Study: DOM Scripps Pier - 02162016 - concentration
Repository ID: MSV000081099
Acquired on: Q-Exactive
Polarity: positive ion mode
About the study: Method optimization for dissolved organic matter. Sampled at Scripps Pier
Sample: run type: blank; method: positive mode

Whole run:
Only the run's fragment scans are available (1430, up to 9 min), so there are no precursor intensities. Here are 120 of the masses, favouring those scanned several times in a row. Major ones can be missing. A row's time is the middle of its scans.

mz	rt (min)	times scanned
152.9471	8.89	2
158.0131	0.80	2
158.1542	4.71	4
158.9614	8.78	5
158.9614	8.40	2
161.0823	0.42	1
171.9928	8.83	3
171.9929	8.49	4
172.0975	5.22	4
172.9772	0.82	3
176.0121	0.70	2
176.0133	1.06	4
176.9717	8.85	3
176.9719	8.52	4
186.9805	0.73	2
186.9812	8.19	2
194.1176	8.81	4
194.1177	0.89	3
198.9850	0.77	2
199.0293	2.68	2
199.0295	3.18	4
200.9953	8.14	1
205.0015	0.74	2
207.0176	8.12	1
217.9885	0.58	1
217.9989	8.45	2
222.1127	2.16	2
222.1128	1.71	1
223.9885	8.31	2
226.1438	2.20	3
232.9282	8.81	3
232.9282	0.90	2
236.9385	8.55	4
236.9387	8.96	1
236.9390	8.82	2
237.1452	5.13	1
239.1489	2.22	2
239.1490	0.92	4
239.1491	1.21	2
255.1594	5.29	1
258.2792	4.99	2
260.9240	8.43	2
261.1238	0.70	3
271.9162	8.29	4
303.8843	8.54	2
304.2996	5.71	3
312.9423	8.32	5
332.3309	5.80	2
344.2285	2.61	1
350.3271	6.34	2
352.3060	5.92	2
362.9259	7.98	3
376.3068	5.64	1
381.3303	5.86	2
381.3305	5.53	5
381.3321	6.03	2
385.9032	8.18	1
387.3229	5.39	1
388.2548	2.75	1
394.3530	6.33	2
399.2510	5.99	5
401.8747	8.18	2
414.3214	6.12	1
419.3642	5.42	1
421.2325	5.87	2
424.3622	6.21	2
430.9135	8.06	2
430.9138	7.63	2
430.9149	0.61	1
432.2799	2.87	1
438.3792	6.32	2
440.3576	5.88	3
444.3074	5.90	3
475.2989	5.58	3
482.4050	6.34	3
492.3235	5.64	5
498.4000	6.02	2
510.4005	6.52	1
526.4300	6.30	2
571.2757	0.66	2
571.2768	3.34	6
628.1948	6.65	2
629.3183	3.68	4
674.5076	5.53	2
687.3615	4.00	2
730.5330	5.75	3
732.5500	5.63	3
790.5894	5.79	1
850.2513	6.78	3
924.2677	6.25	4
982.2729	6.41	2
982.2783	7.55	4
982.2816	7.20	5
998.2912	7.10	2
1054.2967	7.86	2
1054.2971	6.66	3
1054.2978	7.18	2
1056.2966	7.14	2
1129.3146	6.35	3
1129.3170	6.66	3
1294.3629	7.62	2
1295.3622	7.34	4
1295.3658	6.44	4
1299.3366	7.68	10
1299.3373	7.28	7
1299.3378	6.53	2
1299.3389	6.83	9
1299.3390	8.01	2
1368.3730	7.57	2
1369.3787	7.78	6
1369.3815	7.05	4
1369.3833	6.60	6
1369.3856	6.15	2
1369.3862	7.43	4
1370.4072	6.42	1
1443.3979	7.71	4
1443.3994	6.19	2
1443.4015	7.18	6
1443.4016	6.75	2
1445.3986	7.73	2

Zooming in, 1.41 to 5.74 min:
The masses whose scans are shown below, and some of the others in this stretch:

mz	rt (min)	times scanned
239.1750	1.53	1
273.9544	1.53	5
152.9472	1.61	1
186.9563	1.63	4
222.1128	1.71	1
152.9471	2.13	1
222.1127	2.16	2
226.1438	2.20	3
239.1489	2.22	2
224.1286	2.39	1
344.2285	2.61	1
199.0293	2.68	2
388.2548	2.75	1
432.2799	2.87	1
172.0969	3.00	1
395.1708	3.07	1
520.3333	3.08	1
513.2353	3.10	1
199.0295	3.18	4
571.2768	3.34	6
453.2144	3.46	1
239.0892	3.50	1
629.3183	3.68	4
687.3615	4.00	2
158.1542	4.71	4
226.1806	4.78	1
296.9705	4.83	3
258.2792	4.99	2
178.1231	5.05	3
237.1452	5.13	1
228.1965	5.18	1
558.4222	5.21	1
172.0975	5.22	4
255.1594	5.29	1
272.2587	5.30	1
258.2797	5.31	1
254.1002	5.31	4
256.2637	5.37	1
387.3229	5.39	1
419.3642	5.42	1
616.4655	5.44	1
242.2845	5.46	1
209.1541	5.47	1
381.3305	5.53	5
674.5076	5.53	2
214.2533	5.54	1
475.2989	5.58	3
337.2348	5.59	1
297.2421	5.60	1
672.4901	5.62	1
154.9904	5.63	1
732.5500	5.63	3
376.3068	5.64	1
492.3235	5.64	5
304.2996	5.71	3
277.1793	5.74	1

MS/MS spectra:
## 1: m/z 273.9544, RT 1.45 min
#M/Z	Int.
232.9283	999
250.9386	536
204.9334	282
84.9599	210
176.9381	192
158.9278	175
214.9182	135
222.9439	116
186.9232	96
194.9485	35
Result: Likely inorganic or metal-containing ion.

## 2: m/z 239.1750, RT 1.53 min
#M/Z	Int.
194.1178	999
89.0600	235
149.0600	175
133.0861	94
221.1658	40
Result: Likely formula C13H22N2O2 ([M+H]+, ion C13H23N2O2+).
Peaks: 194.1178: C11H16NO2+ (loss of C2H7N)
Structure candidates for C13H22N2O2 [M+H]+, most likely first: CN(C)Cc1cc(CO)cc(CN(C)C)c1O (in silico) 0.08; 2,6-bis[(dimethylamino)methyl]-4-methoxyphenol, COc1cc(CN(C)C)c(O)c(CN(C)C)c1 0.06; CN(C)Cc1cc(CO)c(O)c(CN(C)C)c1 (in silico) 0.05; not listed 0.81

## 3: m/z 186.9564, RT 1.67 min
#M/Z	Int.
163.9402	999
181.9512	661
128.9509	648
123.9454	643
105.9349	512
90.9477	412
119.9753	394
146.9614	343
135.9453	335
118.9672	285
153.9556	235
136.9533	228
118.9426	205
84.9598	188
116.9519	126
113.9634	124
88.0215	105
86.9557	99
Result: Likely inorganic or metal-containing ion.

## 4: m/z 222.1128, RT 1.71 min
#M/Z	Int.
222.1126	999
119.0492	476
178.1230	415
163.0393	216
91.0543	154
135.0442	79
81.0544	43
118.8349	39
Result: The ion is C12H16NO3+.
Peaks: 91.0543: C7H7+; 119.0492: C8H7O+; 135.0442: C8H7O2+ (loss of C4H9NO); 163.0393: C9H7O3+ (loss of C3H9N); 178.1230: C11H16NO+ (loss of CO2); 222.1126: C12H16NO3+ (precursor)

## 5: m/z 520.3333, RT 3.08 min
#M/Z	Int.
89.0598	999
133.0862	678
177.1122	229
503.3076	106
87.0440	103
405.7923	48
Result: Putatively undecaethylene glycol (C22H46O12, [M+NH4]+): OCCOCCOCCOCCOCCOCCOCCOCCOCCOCCOCCO Isomers are not excluded. Compound class: Organic oxygen compounds > Organooxygen compounds.
Peaks: 87.0440: C4H7O2+; 89.0598: C4H9O2+ (*CCOCCO); 133.0862: C6H13O3+ (*CCOCCOCCO); 177.1122: C8H17O4+ (*CCOCCOCCOCCO); 503.3076: C22H47O12+ (loss of NH3)

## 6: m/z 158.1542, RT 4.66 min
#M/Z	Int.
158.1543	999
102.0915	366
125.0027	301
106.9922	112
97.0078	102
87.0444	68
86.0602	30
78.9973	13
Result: Likely formula C9H19NO ([M+H]+, ion C9H20NO+).

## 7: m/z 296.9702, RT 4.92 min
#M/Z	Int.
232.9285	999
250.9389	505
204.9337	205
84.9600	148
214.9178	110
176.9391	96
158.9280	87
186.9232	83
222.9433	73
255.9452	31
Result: Likely inorganic or metal-containing ion.

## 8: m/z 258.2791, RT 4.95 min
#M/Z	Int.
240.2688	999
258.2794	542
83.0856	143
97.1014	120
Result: Likely formula C16H35NO ([M+H]+, ion C16H36NO+).
Peaks: 83.0856: C6H11+; 97.1014: C7H13+; 240.2688: C16H34N+ (loss of H2O); 258.2794: C16H36NO+ (precursor)
Structure candidates for C16H35NO [M+H]+, most likely first: 1-aminohexadecan-2-ol, CCCCCCCCCCCCCCC(O)CN 0.22; CCCCCCCCCCCCC(O)CCCN (in silico) 0.03; not listed 0.75

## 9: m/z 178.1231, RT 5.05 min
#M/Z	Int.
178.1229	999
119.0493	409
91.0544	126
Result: The ion is C11H16NO+.
Peaks: 91.0544: C7H7+ (loss of C4H9NO); 119.0493: C8H7O+ (loss of C3H9N); 178.1229: C11H16NO+ (precursor)
Structure candidates for C11H16NO [M]+, most likely first: trimethyl(phenacyl)azanium, C[N+](C)(C)CC(=O)c1ccccc1 0.28; (2-formylphenyl)methyl-trimethylazanium, C[N+](C)(C)Cc1ccccc1C=O 0.18; [(E)-2-(4-hydroxyphenyl)ethenyl]-trimethylazanium, C[N+](C)(C)C=Cc1ccc(O)cc1 0.13; trimethyl-(4-methylbenzoyl)azanium, Cc1ccc(C(=O)[N+](C)(C)C)cc1 0.05; not listed 0.36

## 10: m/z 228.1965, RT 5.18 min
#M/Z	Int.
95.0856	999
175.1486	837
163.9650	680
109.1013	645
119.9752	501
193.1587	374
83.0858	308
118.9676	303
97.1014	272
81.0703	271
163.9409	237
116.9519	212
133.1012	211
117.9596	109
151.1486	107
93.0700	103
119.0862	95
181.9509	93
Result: The ion is C13H26NO2+.
Peaks: 81.0703: C6H9+; 83.0858: C6H11+; 93.0700: C7H9+; 95.0856: C7H11+; 97.1014: C7H13+; 109.1013: C8H13+; 119.0862: C9H11+; 133.1012: C10H13+; 151.1486: C11H19+ (loss of C2H7NO2); 175.1486: C13H19+ (loss of 2 H2O + NH3); 193.1587: C13H21O+ (loss of H2O + NH3)

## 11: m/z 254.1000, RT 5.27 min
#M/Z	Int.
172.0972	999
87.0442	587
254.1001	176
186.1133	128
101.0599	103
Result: Tentatively 2-[acetyl(2-acetyloxyethyl)amino]ethyl acetate, CC(=O)OCCN(CCOC(C)=O)C(C)=O (C10H17NO5, [M+Na]+). Likely class: Carboxylic acids and derivatives.
Peaks: 87.0442: C4H7O2+; 101.0599: C5H9O2+; 172.0972: C8H14NO3+ (loss of C2H3NaO2); 186.1133: C9H16NO3+ (loss of CHNaO2); 254.1001: C10H17NNaO5+ (precursor)
Structure candidates for C10H17NO5 [M+Na]+, most likely first: 2-[acetyl(2-acetyloxyethyl)amino]ethyl acetate, CC(=O)OCCN(CCOC(C)=O)C(C)=O 0.65; not listed 0.35

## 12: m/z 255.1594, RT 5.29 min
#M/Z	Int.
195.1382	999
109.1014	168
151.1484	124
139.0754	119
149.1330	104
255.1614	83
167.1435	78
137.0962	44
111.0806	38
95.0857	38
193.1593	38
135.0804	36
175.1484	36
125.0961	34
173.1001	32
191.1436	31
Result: The ion is C14H23O4+.
Peaks: 109.1014: C8H13+; 137.0962: C9H13O+; 139.0754: C8H11O2+; 149.1330: C11H17+; 151.1484: C11H19+; 167.1435: C11H19O+ (loss of C3H4O3); 195.1382: C12H19O2+ (loss of C2H4O2); 255.1614: C14H23O4+ (precursor)

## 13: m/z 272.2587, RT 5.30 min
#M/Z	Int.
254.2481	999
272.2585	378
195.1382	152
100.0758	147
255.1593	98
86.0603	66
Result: Likely formula C16H33NO2 ([M+H]+, ion C16H34NO2+).
Peaks: 86.0603: C4H8NO+; 100.0758: C5H10NO+; 254.2481: C16H32NO+ (loss of H2O); 272.2585: C16H34NO2+ (precursor)
Structure candidates for C16H33NO2 [M+H]+, most likely first: CCCCCCCCCCCCN1CCOC(O)C1 (in silico) 0.11; not listed 0.89

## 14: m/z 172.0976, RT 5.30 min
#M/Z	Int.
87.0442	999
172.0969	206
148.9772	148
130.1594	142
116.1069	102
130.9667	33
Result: Candidate ion formulas, none certain: C8H14NO3+ 0.19. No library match.

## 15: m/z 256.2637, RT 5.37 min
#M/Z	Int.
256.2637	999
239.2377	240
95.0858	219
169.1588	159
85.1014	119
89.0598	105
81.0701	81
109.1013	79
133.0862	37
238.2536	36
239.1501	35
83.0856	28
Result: Likely formula C16H33NO ([M+H]+, ion C16H34NO+).
Peaks: 81.0701: C6H9+; 83.0856: C6H11+; 85.1014: C6H13+; 95.0858: C7H11+; 109.1013: C8H13+; 169.1588: C11H21O+ (loss of C5H13N); 238.2536: C16H32N+ (loss of H2O); 239.2377: C16H31O+ (loss of NH3); 256.2637: C16H34NO+ (precursor)
Structure candidates for C16H33NO [M+H]+, most likely first: 1-aminohexadecan-6-one, CCCCCCCCCCC(=O)CCCCCN 0.28; not listed 0.72

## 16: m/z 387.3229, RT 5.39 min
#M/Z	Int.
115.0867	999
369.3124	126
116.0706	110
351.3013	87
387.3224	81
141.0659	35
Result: [M+H]+ of C21H42N2O4; a weak lead is 3-hydroxyhexadecanoyl ornithine, CCCCCCCCCCCCCC(O)CC(=O)NC(CCCN)C(=O)O or something close to it. Likely class: Carboxylic acids and derivatives.
Peaks: 115.0867: C5H11N2O+; 116.0706: C5H10NO2+; 351.3013: C21H39N2O2+ (loss of 2 H2O); 369.3124: C21H41N2O3+ (loss of H2O); 387.3224: C21H43N2O4+ (precursor)

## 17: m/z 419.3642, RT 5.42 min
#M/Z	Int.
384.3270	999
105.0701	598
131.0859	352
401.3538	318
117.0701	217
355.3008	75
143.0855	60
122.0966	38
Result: The ion is C26H47N2O2+.
Peaks: 105.0701: C8H9+; 117.0701: C9H9+; 131.0859: C10H11+; 143.0855: C11H11+; 355.3008: C25H39O+; 384.3270: C26H42NO+ (loss of H2O + NH3); 401.3538: C26H45N2O+ (loss of H2O)

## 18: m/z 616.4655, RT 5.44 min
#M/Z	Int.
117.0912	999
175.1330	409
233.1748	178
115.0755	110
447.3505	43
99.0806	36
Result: PPG (10), CC(O)COC(C)COC(C)COC(C)COC(C)COC(C)COC(C)COC(C)COC(C)COC(C)CO or a close isomer (C30H62O11, [M+NH4]+). Likely class: Organooxygen compounds.
Peaks: 115.0755: C6H11O2+; 117.0912: C6H13O2+; 175.1330: C9H19O3+; 233.1748: C12H25O4+
Structure candidates for C30H62O11 [M+NH4]+, most likely first: PPG (10), CC(O)COC(C)COC(C)COC(C)COC(C)COC(C)COC(C)COC(C)COC(C)COC(C)CO 0.48; CC(O)COC(C)COC(C)COC(C)COC(C)COCC(C)OCC(C)OCC(C)OCC(C)OCC(C)O 0.10; not listed 0.42

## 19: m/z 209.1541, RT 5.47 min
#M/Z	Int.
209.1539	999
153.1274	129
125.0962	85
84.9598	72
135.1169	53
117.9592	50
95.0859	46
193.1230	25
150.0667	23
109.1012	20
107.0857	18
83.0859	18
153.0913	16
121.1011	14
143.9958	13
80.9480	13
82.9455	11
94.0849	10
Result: The ion is C13H21O2+.
Peaks: 83.0859: C6H11+; 95.0859: C7H11+; 107.0857: C8H11+; 109.1012: C8H13+; 121.1011: C9H13+ (loss of C4H8O2); 125.0962: C8H13O+ (loss of C5H8O); 135.1169: C10H15+ (loss of C3H6O2); 153.0913: C9H13O2+ (loss of C4H8); 153.1274: C10H17O+ (loss of C3H4O); 193.1230: C12H17O2+ (loss of CH4); 209.1539: C13H21O2+ (precursor)

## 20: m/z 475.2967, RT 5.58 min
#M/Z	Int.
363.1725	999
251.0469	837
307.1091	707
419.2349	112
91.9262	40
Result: Tentatively bis(2,4-ditert-butylphenyl) hydrogen phosphate, CC(C)(C)c1ccc(OP(=O)(O)Oc2ccc(C(C)(C)C)cc2C(C)(C)C)c(C(C)(C)C)c1 (C28H43O4P, [M+H]+). Likely class: Organic phosphoric acids and derivatives.
Peaks: 251.0469: C12H12O4P+; 307.1091: C16H20O4P+; 363.1725: C20H28O4P+; 419.2349: C24H36O4P+ (loss of C4H8)
Structure candidates for C28H43O4P [M+H]+, most likely first: bis(2,4-ditert-butylphenyl) hydrogen phosphate, CC(C)(C)c1ccc(OP(=O)(O)Oc2ccc(C(C)(C)C)cc2C(C)(C)C)c(C(C)(C)C)c1 0.59; not listed 0.41

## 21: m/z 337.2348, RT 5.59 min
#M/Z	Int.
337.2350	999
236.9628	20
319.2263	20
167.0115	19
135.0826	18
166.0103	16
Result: Best ion formula, uncertain: C18H34NaO4+.

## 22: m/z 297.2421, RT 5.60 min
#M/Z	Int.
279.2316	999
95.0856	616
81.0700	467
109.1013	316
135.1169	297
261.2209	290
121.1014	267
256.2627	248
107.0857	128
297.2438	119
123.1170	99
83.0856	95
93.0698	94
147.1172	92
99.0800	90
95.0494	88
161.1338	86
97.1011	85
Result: The ion is C18H33O3+.
Peaks: 81.0700: C6H9+; 83.0856: C6H11+; 93.0698: C7H9+; 95.0494: C6H7O+; 95.0856: C7H11+; 97.1011: C7H13+; 99.0800: C6H11O+; 107.0857: C8H11+; 109.1013: C8H13+; 121.1014: C9H13+; 123.1170: C9H15+; 135.1169: C10H15+; 147.1172: C11H15+; 261.2209: C18H29O+ (loss of 2 H2O); 279.2316: C18H31O2+ (loss of H2O); 297.2438: C18H33O3+ (precursor)

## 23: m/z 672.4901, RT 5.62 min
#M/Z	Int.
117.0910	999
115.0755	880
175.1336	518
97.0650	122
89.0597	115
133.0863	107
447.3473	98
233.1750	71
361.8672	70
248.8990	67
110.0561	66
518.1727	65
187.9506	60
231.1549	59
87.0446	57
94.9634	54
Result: Likely formula C33H66O12 ([M+NH4]+, ion C33H70NO12+).
Peaks: 87.0446: C4H7O2+; 89.0597: C4H9O2+; 97.0650: C6H9O+; 115.0755: C6H11O2+; 117.0910: C6H13O2+; 133.0863: C6H13O3+; 175.1336: C9H19O3+; 233.1750: C12H25O4+
Structure candidates for C33H66O12 [M+NH4]+, most likely first: CC(O)COC(C)COC(C)COC(C)COC(C)COC(C)COC(C)COC(C)COC(C)COC(C)COCC1CO1 (in silico) 0.13; not listed 0.87

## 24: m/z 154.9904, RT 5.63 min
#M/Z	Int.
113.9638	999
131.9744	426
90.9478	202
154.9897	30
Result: Likely inorganic or metal-containing ion.

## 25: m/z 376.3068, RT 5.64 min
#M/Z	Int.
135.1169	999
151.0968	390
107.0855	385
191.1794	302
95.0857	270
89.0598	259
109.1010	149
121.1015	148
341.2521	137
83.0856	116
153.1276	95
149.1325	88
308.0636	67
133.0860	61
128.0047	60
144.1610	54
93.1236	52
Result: Likely formula C20H38O5 ([M+NH4]+, ion C20H42NO5+).
Peaks: 83.0856: C6H11+; 95.0857: C7H11+; 107.0855: C8H11+; 109.1010: C8H13+; 121.1015: C9H13+; 135.1169: C10H15+; 149.1325: C11H17+; 151.0968: C6H15O4+; 153.1276: C10H17O+; 191.1794: C14H23+

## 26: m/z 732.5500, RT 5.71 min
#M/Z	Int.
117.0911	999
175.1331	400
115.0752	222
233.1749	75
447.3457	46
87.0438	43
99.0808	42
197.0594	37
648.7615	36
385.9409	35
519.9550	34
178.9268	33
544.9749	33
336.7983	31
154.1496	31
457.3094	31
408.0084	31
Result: Likely PPG (12), CC(O)COC(C)COC(C)COC(C)COC(C)COC(C)COC(C)COC(C)COC(C)COC(C)COC(C)COC(C)CO (C36H74O13, [M+NH4]+). Likely class: Organooxygen compounds.
Peaks: 87.0438: C4H7O2+; 99.0808: C6H11O+; 115.0752: C6H11O2+; 117.0911: C6H13O2+; 175.1331: C9H19O3+; 233.1749: C12H25O4+
Structure candidates for C36H74O13 [M+NH4]+, most likely first: PPG (12), CC(O)COC(C)COC(C)COC(C)COC(C)COC(C)COC(C)COC(C)COC(C)COC(C)COC(C)COC(C)CO 0.87; not listed 0.13

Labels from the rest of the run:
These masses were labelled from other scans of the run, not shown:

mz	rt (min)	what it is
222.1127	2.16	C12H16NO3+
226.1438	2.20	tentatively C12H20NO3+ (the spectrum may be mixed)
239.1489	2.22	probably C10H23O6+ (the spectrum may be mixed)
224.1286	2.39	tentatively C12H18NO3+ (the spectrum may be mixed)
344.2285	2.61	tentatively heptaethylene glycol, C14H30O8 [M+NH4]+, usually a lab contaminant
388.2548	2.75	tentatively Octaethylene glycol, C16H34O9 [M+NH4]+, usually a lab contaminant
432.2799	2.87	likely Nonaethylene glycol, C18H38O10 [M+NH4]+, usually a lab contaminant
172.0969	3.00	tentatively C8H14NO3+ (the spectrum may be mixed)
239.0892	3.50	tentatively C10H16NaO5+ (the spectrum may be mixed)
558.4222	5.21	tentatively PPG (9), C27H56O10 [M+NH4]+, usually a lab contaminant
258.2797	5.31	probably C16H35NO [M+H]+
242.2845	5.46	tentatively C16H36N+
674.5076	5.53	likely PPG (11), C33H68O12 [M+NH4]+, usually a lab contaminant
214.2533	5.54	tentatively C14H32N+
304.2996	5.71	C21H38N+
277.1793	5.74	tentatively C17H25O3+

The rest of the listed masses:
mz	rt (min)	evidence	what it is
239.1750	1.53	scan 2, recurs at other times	probably C13H22N2O2 [M+H]+ (perhaps background, or a peak's tail)
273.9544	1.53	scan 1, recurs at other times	probably an inorganic or metal-containing ion (perhaps background, or a peak's tail)
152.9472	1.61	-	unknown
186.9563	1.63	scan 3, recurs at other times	probably an inorganic or metal-containing ion (perhaps background, or a peak's tail)
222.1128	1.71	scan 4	C12H16NO3+
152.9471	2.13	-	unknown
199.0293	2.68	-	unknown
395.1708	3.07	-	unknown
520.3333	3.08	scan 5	putatively undecaethylene glycol, C22H46O12 [M+NH4]+, usually a lab contaminant
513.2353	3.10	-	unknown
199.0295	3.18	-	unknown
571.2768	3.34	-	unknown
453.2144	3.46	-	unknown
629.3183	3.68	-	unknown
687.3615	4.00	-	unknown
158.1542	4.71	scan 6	probably C9H19NO [M+H]+
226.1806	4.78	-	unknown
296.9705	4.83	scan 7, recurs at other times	probably an inorganic or metal-containing ion (perhaps background, or a peak's tail)
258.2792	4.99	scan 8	probably C16H35NO [M+H]+
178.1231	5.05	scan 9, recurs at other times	C11H16NO+ (perhaps background, or a peak's tail)
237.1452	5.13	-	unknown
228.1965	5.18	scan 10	C13H26NO2+
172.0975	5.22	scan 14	unknown
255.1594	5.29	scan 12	C14H23O4+
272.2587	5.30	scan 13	probably C16H33NO2 [M+H]+
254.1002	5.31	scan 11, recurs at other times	tentatively 2-[acetyl(2-acetyloxyethyl)amino]ethyl acetate, C10H17NO5 [M+Na]+, usually a lab contaminant (perhaps background, or a peak's tail)
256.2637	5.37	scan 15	probably C16H33NO [M+H]+
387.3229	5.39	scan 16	tentatively 3-hydroxyhexadecanoyl ornithine or an isomer, C21H42N2O4 [M+H]+
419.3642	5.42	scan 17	C26H47N2O2+
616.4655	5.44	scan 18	PPG (10) or an isomer, C30H62O11 [M+NH4]+, usually a lab contaminant
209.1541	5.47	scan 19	C13H21O2+
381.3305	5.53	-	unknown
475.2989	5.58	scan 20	tentatively bis(2,4-ditert-butylphenyl) hydrogen phosphate, C28H43O4P [M+H]+, usually a lab contaminant
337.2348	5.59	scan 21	tentatively C18H34NaO4+
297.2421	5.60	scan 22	C18H33O3+
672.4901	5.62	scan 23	probably C33H66O12 [M+NH4]+
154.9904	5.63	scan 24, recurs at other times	probably an inorganic or metal-containing ion (perhaps background, or a peak's tail)
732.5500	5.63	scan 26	likely PPG (12), C36H74O13 [M+NH4]+, usually a lab contaminant
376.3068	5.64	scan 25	probably C20H38O5 [M+NH4]+
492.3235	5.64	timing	probably [M+NH4]+ of the molecule that gives 475.2989 (C28H43O4P), usually a lab contaminant

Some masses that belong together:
- At 5.58 min, 2 masses probably come from one molecule, tentatively bis(2,4-ditert-butylphenyl) hydrogen phosphate (C28H43O4P), usually a lab contaminant: 475.2989 [M+H]+ and 492.3235 [M+NH4]+.